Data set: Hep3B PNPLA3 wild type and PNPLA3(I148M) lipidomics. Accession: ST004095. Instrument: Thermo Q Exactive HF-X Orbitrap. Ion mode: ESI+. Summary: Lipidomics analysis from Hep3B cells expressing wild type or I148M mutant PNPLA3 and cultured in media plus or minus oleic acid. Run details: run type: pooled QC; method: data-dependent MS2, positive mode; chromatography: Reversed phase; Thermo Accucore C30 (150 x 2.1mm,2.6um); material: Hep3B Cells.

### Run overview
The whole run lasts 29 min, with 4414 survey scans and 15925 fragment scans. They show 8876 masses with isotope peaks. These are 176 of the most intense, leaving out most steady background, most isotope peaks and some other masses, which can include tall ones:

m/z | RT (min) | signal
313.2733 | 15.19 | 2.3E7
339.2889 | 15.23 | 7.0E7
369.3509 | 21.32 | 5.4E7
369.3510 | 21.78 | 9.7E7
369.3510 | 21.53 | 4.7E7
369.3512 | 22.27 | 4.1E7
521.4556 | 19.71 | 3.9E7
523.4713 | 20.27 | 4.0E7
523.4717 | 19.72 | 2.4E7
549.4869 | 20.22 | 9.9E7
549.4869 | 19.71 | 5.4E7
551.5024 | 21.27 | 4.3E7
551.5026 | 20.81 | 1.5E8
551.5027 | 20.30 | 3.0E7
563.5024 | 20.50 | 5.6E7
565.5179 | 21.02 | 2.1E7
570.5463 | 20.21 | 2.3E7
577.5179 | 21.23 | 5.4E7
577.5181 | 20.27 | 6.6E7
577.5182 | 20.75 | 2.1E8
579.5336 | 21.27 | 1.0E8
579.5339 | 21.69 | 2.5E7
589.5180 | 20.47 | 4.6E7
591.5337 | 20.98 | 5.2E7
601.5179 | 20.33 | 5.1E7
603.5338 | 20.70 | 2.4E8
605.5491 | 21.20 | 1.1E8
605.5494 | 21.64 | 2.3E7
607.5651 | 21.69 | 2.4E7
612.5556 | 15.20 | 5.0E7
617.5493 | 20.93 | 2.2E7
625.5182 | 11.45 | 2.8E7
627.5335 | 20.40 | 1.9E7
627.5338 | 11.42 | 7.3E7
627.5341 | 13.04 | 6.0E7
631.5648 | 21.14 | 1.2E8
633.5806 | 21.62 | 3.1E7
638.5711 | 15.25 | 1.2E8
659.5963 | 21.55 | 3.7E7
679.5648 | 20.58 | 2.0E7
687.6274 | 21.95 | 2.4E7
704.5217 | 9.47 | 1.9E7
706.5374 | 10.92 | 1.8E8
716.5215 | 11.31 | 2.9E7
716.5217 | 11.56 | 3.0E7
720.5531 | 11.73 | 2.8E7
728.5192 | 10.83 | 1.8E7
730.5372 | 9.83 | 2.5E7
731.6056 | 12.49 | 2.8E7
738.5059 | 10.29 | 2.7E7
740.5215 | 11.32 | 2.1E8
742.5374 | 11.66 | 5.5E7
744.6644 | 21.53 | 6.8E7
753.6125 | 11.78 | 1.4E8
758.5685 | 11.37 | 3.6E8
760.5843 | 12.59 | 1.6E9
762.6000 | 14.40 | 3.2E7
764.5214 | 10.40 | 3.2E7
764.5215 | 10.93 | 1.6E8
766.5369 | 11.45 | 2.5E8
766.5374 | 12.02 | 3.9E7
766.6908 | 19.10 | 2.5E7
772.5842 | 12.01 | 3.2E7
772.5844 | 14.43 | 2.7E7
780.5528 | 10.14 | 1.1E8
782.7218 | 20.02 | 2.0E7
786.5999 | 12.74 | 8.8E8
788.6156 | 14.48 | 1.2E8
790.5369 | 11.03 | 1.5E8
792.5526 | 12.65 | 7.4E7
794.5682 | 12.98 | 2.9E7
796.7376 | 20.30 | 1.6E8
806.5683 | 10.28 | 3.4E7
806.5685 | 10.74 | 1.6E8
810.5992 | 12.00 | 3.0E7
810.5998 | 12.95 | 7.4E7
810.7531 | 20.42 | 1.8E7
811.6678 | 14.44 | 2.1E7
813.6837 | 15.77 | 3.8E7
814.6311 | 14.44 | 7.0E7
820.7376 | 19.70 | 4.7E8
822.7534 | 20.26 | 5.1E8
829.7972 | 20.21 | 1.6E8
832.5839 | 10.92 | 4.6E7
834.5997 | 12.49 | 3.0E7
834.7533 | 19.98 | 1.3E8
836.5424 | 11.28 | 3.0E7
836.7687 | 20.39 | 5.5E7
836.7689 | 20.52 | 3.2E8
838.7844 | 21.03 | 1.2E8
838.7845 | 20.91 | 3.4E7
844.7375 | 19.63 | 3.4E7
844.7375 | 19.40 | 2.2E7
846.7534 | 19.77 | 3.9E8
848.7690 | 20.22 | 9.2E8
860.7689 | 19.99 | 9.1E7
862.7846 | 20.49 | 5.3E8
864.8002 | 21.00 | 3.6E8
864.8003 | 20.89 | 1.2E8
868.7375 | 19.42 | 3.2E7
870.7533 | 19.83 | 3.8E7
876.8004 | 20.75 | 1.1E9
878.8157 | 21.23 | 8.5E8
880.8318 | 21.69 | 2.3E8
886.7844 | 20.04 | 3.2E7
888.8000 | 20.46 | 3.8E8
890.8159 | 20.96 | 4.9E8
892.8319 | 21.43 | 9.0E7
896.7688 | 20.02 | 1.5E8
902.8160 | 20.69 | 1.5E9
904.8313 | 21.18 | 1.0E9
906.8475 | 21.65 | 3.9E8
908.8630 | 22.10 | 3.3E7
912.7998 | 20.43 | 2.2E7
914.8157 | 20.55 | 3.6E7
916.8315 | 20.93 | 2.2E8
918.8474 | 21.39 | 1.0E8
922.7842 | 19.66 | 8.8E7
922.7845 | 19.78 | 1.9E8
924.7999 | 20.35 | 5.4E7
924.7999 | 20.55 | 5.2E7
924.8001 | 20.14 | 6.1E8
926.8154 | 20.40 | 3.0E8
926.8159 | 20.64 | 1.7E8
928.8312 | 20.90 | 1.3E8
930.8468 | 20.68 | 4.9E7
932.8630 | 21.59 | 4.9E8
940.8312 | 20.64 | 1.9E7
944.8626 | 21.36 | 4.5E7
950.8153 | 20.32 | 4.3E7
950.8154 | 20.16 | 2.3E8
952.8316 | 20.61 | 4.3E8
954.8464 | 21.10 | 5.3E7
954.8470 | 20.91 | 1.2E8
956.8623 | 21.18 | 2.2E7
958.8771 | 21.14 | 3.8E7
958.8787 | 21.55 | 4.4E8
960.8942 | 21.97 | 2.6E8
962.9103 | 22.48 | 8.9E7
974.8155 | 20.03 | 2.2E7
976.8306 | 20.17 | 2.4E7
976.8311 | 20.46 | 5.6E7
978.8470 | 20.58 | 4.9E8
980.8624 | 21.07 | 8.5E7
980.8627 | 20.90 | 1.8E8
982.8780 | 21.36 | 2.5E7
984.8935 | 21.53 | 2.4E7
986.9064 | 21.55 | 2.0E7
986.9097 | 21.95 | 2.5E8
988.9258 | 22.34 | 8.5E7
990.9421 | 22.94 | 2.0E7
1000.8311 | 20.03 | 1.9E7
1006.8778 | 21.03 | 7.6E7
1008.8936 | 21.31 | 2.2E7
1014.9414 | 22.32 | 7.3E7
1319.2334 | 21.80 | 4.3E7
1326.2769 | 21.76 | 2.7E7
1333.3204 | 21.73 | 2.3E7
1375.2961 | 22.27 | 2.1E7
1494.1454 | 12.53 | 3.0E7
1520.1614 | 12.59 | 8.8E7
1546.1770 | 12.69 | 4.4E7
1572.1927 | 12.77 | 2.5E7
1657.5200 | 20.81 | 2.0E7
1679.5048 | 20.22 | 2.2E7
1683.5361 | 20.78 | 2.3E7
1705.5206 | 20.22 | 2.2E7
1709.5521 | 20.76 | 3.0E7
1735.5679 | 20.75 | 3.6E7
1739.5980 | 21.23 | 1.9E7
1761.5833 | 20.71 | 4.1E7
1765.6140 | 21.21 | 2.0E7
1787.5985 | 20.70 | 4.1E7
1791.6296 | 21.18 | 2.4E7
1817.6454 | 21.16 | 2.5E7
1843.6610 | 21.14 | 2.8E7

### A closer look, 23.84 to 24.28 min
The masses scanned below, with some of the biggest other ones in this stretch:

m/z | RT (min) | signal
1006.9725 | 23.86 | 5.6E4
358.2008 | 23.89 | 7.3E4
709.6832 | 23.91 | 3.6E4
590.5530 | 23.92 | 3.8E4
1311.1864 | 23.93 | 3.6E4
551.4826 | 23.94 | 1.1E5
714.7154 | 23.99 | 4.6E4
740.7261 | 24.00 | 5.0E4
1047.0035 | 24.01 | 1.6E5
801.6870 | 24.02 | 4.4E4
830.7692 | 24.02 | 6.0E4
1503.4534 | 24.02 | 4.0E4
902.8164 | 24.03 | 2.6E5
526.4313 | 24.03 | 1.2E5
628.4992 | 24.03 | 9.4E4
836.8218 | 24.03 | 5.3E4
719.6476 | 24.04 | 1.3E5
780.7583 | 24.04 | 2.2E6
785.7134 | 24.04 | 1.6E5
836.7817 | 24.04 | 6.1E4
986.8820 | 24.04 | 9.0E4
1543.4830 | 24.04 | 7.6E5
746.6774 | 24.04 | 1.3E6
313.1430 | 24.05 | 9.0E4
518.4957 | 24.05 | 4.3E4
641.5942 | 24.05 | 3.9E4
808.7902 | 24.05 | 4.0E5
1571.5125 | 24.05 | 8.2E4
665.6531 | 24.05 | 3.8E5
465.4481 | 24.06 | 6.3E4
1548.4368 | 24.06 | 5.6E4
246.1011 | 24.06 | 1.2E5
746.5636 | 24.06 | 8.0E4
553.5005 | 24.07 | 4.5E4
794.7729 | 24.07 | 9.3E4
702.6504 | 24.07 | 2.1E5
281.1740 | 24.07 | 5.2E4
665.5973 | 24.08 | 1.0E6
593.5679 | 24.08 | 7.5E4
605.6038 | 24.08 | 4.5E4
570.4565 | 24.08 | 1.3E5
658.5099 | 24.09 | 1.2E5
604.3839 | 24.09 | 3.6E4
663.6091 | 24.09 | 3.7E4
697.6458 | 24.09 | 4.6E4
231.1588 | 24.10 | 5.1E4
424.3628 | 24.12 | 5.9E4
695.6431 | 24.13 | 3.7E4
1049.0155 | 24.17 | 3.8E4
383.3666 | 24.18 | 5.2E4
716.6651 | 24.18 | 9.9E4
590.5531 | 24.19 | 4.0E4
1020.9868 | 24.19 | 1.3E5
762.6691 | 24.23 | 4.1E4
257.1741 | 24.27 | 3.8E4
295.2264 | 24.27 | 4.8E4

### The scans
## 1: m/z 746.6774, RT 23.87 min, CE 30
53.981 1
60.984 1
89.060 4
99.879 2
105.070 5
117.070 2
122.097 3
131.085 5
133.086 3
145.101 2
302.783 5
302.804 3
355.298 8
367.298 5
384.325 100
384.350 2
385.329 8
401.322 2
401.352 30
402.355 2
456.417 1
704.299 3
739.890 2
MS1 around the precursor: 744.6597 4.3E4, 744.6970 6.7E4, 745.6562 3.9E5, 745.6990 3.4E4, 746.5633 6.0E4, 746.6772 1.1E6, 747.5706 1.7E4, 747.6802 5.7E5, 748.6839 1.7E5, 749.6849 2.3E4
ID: Candidate ion formulas, none certain: C44H93NO5P+ 0.40.

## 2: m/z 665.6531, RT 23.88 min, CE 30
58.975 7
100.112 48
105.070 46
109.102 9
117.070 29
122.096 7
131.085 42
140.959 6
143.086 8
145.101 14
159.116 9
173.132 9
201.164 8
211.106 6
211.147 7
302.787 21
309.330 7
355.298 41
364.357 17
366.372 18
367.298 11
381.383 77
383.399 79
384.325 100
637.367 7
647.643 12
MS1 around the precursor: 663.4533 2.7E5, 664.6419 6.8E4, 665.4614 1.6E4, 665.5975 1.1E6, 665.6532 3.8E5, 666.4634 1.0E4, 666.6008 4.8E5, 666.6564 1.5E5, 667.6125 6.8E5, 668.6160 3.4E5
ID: C42H85N2O3+; most likely C42H84N2O3 as [M+H]+. No structure assigned. The spectrum may be mixed.

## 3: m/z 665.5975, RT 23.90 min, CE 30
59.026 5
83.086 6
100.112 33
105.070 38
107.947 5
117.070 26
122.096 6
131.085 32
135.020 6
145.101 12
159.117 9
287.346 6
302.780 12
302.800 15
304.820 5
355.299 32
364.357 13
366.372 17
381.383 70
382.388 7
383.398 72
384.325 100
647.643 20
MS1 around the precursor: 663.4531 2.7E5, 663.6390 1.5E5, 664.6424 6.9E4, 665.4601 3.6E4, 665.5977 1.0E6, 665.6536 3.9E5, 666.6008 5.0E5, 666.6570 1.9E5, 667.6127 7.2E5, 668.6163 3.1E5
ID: No annotation.

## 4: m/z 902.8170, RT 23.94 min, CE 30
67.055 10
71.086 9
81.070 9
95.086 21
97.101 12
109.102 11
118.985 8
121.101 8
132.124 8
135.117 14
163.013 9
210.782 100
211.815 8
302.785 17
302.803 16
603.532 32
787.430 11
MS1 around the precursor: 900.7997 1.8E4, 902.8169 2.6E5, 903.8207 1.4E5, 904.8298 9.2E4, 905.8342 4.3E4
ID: The ion is C57H108NO6+. Much of the strong signal is not assigned to this ion.

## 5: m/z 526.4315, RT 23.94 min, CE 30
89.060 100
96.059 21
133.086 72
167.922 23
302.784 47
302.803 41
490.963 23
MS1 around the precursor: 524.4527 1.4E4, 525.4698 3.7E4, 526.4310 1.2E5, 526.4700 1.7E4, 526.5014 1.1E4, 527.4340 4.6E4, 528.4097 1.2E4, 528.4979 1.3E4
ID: Unassigned.

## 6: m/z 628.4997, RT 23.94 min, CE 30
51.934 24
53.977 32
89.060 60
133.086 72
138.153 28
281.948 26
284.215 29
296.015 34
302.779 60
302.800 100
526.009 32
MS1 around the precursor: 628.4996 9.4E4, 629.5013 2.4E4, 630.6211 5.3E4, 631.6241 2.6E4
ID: Tentative composition C32H70NO10+. This scan alone may not settle the call. Much of the strong signal is not assigned to this ion.

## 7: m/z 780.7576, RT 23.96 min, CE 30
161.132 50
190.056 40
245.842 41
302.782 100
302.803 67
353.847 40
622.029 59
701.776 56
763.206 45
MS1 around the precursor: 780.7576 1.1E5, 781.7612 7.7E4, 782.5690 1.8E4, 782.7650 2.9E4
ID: Tentative composition C53H98NO2+. This scan alone may not settle the call. Much of the strong signal is not assigned to this ion.

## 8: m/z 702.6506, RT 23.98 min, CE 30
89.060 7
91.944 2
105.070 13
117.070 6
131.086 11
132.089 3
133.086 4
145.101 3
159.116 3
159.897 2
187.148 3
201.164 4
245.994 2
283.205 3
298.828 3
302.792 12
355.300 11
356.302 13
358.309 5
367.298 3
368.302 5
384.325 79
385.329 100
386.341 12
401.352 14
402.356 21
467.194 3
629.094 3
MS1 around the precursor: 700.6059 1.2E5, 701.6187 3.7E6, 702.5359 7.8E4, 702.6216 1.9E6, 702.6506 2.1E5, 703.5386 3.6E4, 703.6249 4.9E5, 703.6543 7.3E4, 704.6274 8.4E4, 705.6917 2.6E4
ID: Unknown. The spectrum may be mixed.

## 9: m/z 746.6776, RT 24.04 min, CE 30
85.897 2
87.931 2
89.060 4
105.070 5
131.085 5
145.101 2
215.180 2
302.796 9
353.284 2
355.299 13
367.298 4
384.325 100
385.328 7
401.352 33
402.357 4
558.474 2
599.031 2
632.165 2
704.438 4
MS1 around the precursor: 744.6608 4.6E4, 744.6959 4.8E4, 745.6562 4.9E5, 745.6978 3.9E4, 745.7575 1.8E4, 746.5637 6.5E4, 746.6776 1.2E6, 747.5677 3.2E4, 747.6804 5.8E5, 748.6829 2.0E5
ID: Candidate ion formulas, none certain: C44H93NO5P+ 0.48.

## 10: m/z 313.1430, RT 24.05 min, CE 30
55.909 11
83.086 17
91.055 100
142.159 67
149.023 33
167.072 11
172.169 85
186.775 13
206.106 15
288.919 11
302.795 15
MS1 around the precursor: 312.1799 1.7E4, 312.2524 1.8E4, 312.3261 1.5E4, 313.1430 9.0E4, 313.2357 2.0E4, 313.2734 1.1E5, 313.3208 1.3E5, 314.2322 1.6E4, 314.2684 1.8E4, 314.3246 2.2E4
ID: [M+H]+ of C19H20O4; a weak lead is Benzyl butyl phthalate, CCCCOC(=O)c1ccccc1C(=O)OCc1ccccc1 or something close to it. The spectrum may be mixed.

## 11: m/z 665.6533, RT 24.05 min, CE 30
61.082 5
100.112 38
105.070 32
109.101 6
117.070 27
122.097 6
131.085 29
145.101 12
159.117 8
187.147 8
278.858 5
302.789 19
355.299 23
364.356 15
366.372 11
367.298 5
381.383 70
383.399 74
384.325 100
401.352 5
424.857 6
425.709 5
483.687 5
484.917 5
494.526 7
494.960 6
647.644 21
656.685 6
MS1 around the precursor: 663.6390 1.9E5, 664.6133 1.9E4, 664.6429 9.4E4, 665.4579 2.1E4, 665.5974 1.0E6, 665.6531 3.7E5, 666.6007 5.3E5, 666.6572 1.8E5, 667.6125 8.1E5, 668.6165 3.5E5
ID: Tentative composition C42H85N2O3+. The spectrum may be mixed.

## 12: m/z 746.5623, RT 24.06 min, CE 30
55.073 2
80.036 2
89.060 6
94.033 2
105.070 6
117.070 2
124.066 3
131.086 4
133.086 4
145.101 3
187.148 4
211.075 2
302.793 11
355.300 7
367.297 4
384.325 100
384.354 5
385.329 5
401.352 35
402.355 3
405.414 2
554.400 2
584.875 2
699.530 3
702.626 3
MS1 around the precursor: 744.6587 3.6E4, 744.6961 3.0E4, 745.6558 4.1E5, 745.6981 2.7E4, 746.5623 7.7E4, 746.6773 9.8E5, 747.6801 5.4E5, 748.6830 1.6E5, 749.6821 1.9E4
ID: No annotation. The spectrum may be mixed.

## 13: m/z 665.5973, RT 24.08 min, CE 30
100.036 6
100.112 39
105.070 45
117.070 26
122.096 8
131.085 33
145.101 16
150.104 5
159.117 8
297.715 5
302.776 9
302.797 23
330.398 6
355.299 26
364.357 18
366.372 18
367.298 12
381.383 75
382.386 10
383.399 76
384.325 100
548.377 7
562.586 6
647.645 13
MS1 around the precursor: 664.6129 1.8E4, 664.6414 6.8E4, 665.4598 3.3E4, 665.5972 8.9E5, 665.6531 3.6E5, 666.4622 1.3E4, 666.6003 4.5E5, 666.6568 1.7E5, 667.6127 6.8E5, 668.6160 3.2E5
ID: Unknown.

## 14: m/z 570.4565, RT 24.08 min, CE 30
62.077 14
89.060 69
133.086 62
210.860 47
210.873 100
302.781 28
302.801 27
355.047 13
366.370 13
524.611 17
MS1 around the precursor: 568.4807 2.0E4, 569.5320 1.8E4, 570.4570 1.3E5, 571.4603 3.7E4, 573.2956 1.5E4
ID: Unassigned.

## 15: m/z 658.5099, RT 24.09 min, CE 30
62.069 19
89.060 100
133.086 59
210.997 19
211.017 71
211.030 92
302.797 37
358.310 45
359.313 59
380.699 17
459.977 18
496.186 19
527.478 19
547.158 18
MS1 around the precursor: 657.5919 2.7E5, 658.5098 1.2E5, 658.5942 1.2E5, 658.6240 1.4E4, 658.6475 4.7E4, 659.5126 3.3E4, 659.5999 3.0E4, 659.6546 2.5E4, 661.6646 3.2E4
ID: No confident match or formula. The spectrum may be mixed.

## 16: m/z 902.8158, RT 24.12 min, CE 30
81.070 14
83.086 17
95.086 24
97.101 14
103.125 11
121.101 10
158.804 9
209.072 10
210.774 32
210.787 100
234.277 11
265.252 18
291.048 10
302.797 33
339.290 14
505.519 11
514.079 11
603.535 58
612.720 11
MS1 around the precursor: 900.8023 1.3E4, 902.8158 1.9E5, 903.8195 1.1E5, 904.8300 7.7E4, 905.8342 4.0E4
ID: Lipid: TG 54:3 (C57H104O6, [M+NH4]+).
Peaks:
- 81.070 C6H9+
- 83.086 C6H11+
- 95.086 C7H11+
- 97.101 C7H13+
- 121.101 C9H13+
- 265.252 C18H33O+
- 339.290 C21H39O3+
- 603.535 C39H71O4+

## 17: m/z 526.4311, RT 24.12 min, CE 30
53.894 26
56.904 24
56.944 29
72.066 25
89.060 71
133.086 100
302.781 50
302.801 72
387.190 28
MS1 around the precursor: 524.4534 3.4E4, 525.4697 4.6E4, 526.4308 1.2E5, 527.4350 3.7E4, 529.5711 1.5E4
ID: Not annotated.

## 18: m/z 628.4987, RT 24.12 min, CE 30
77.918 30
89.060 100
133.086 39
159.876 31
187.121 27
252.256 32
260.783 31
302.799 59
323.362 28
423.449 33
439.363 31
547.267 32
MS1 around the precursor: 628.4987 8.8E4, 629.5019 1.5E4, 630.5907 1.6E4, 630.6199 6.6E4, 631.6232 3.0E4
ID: Tentative composition C32H70NO10+. Much of the strong signal is not assigned to this ion.

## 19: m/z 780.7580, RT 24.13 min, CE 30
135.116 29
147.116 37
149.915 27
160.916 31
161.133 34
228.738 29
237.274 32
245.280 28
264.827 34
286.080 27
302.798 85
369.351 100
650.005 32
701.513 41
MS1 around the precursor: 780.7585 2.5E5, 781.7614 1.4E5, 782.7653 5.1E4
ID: Tentative composition C53H98NO2+. Much of the strong signal is not assigned to this ion.

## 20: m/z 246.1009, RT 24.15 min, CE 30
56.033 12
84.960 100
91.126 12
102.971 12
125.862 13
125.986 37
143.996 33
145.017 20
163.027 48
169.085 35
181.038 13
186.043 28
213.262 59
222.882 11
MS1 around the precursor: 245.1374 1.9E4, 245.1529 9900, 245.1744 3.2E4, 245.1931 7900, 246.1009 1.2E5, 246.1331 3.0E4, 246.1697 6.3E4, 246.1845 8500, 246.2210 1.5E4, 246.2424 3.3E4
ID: Probably not a sample metabolite as such: calcium adduct ion, CaC9H20NO4+. (p = 0.85) The spectrum may be mixed.

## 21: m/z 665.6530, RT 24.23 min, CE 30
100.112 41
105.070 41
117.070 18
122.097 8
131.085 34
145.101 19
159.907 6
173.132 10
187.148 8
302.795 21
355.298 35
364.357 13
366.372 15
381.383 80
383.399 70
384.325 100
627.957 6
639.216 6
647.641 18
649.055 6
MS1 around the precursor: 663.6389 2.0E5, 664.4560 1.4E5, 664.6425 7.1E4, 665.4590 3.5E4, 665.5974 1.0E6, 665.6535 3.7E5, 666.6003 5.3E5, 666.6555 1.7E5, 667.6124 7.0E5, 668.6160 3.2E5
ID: C42H85N2O3+; most likely C42H84N2O3 as [M+H]+. No structure assigned. The spectrum may be mixed.

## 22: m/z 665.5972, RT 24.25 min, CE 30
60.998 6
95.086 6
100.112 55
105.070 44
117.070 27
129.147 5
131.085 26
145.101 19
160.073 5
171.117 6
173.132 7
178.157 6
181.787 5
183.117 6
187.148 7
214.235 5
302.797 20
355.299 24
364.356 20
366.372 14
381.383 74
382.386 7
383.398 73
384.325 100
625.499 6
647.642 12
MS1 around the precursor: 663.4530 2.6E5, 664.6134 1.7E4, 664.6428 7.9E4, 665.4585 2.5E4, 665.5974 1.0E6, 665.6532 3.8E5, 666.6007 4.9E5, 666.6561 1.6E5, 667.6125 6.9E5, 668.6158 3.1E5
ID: No annotation.

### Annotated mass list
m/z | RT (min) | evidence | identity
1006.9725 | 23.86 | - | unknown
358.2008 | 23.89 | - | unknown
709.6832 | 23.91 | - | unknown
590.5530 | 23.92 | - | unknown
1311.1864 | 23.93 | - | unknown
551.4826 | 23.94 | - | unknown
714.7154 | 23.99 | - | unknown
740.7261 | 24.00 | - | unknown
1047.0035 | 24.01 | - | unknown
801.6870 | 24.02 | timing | probably [M+K]+ of the molecule that gives 780.7583 (tentatively C53H94O2)
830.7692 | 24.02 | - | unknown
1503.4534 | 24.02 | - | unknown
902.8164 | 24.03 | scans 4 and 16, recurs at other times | TG 54:3, C57H104O6 [M+NH4]+ (perhaps background, or a peak's tail)
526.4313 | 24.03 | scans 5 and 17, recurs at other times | unknown (perhaps background, or a peak's tail)
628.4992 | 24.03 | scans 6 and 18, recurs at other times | tentatively C32H70NO10+ (the spectrum may be mixed) (perhaps background, or a peak's tail)
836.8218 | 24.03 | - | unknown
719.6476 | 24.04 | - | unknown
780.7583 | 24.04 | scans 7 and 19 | tentatively C53H98NO2+ (the spectrum may be mixed), which with 785.7134, 801.6870, 1548.4368 and 1543.4830 fits [M+NH4]+ of C53H94O2
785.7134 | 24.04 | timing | probably [M+Na]+ of the molecule that gives 780.7583 (tentatively C53H94O2)
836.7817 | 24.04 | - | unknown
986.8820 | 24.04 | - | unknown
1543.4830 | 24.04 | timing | probably [2M+NH4]+ of the molecule that gives 780.7583 (tentatively C53H94O2)
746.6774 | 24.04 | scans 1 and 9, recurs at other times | unknown (perhaps background, or a peak's tail)
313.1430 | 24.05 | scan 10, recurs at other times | tentatively Benzyl butyl phthalate or an isomer, C19H20O4 [M+H]+ (the spectrum may be mixed), usually a lab contaminant (perhaps background, or a peak's tail)
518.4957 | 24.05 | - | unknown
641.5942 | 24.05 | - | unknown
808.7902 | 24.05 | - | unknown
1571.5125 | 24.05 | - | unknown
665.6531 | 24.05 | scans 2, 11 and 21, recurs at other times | probably C42H84N2O3 [M+H]+ (the spectrum may be mixed) (perhaps background, or a peak's tail)
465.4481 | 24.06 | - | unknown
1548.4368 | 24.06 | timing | probably [2M+Na]+ of the molecule that gives 780.7583 (tentatively C53H94O2)
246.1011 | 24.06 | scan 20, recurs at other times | probably a calcium adduct ion (perhaps background, or a peak's tail)
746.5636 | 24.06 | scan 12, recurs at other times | unknown (perhaps background, or a peak's tail)
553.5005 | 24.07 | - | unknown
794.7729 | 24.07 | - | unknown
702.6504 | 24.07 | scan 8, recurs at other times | unknown (perhaps background, or a peak's tail)
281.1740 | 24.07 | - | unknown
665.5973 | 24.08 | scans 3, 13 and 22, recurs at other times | unknown (perhaps background, or a peak's tail)
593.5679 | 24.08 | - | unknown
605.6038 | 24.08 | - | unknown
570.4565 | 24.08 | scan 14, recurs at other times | unknown (perhaps background, or a peak's tail)
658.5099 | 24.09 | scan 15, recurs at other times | unknown (perhaps background, or a peak's tail)
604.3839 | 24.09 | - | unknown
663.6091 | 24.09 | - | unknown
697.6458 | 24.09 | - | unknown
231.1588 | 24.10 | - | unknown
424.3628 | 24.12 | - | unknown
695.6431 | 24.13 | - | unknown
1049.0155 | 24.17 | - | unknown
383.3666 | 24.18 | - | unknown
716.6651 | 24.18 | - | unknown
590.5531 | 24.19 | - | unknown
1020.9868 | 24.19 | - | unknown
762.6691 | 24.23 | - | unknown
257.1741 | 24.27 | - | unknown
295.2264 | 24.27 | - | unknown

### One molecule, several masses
- At 24.04 min, 5 masses probably come from one molecule, C53H94O2: 780.7583 [M+NH4]+, 785.7134 [M+Na]+, 801.6870 [M+K]+, 1548.4368 [2M+Na]+ and 1543.4830 [2M+NH4]+.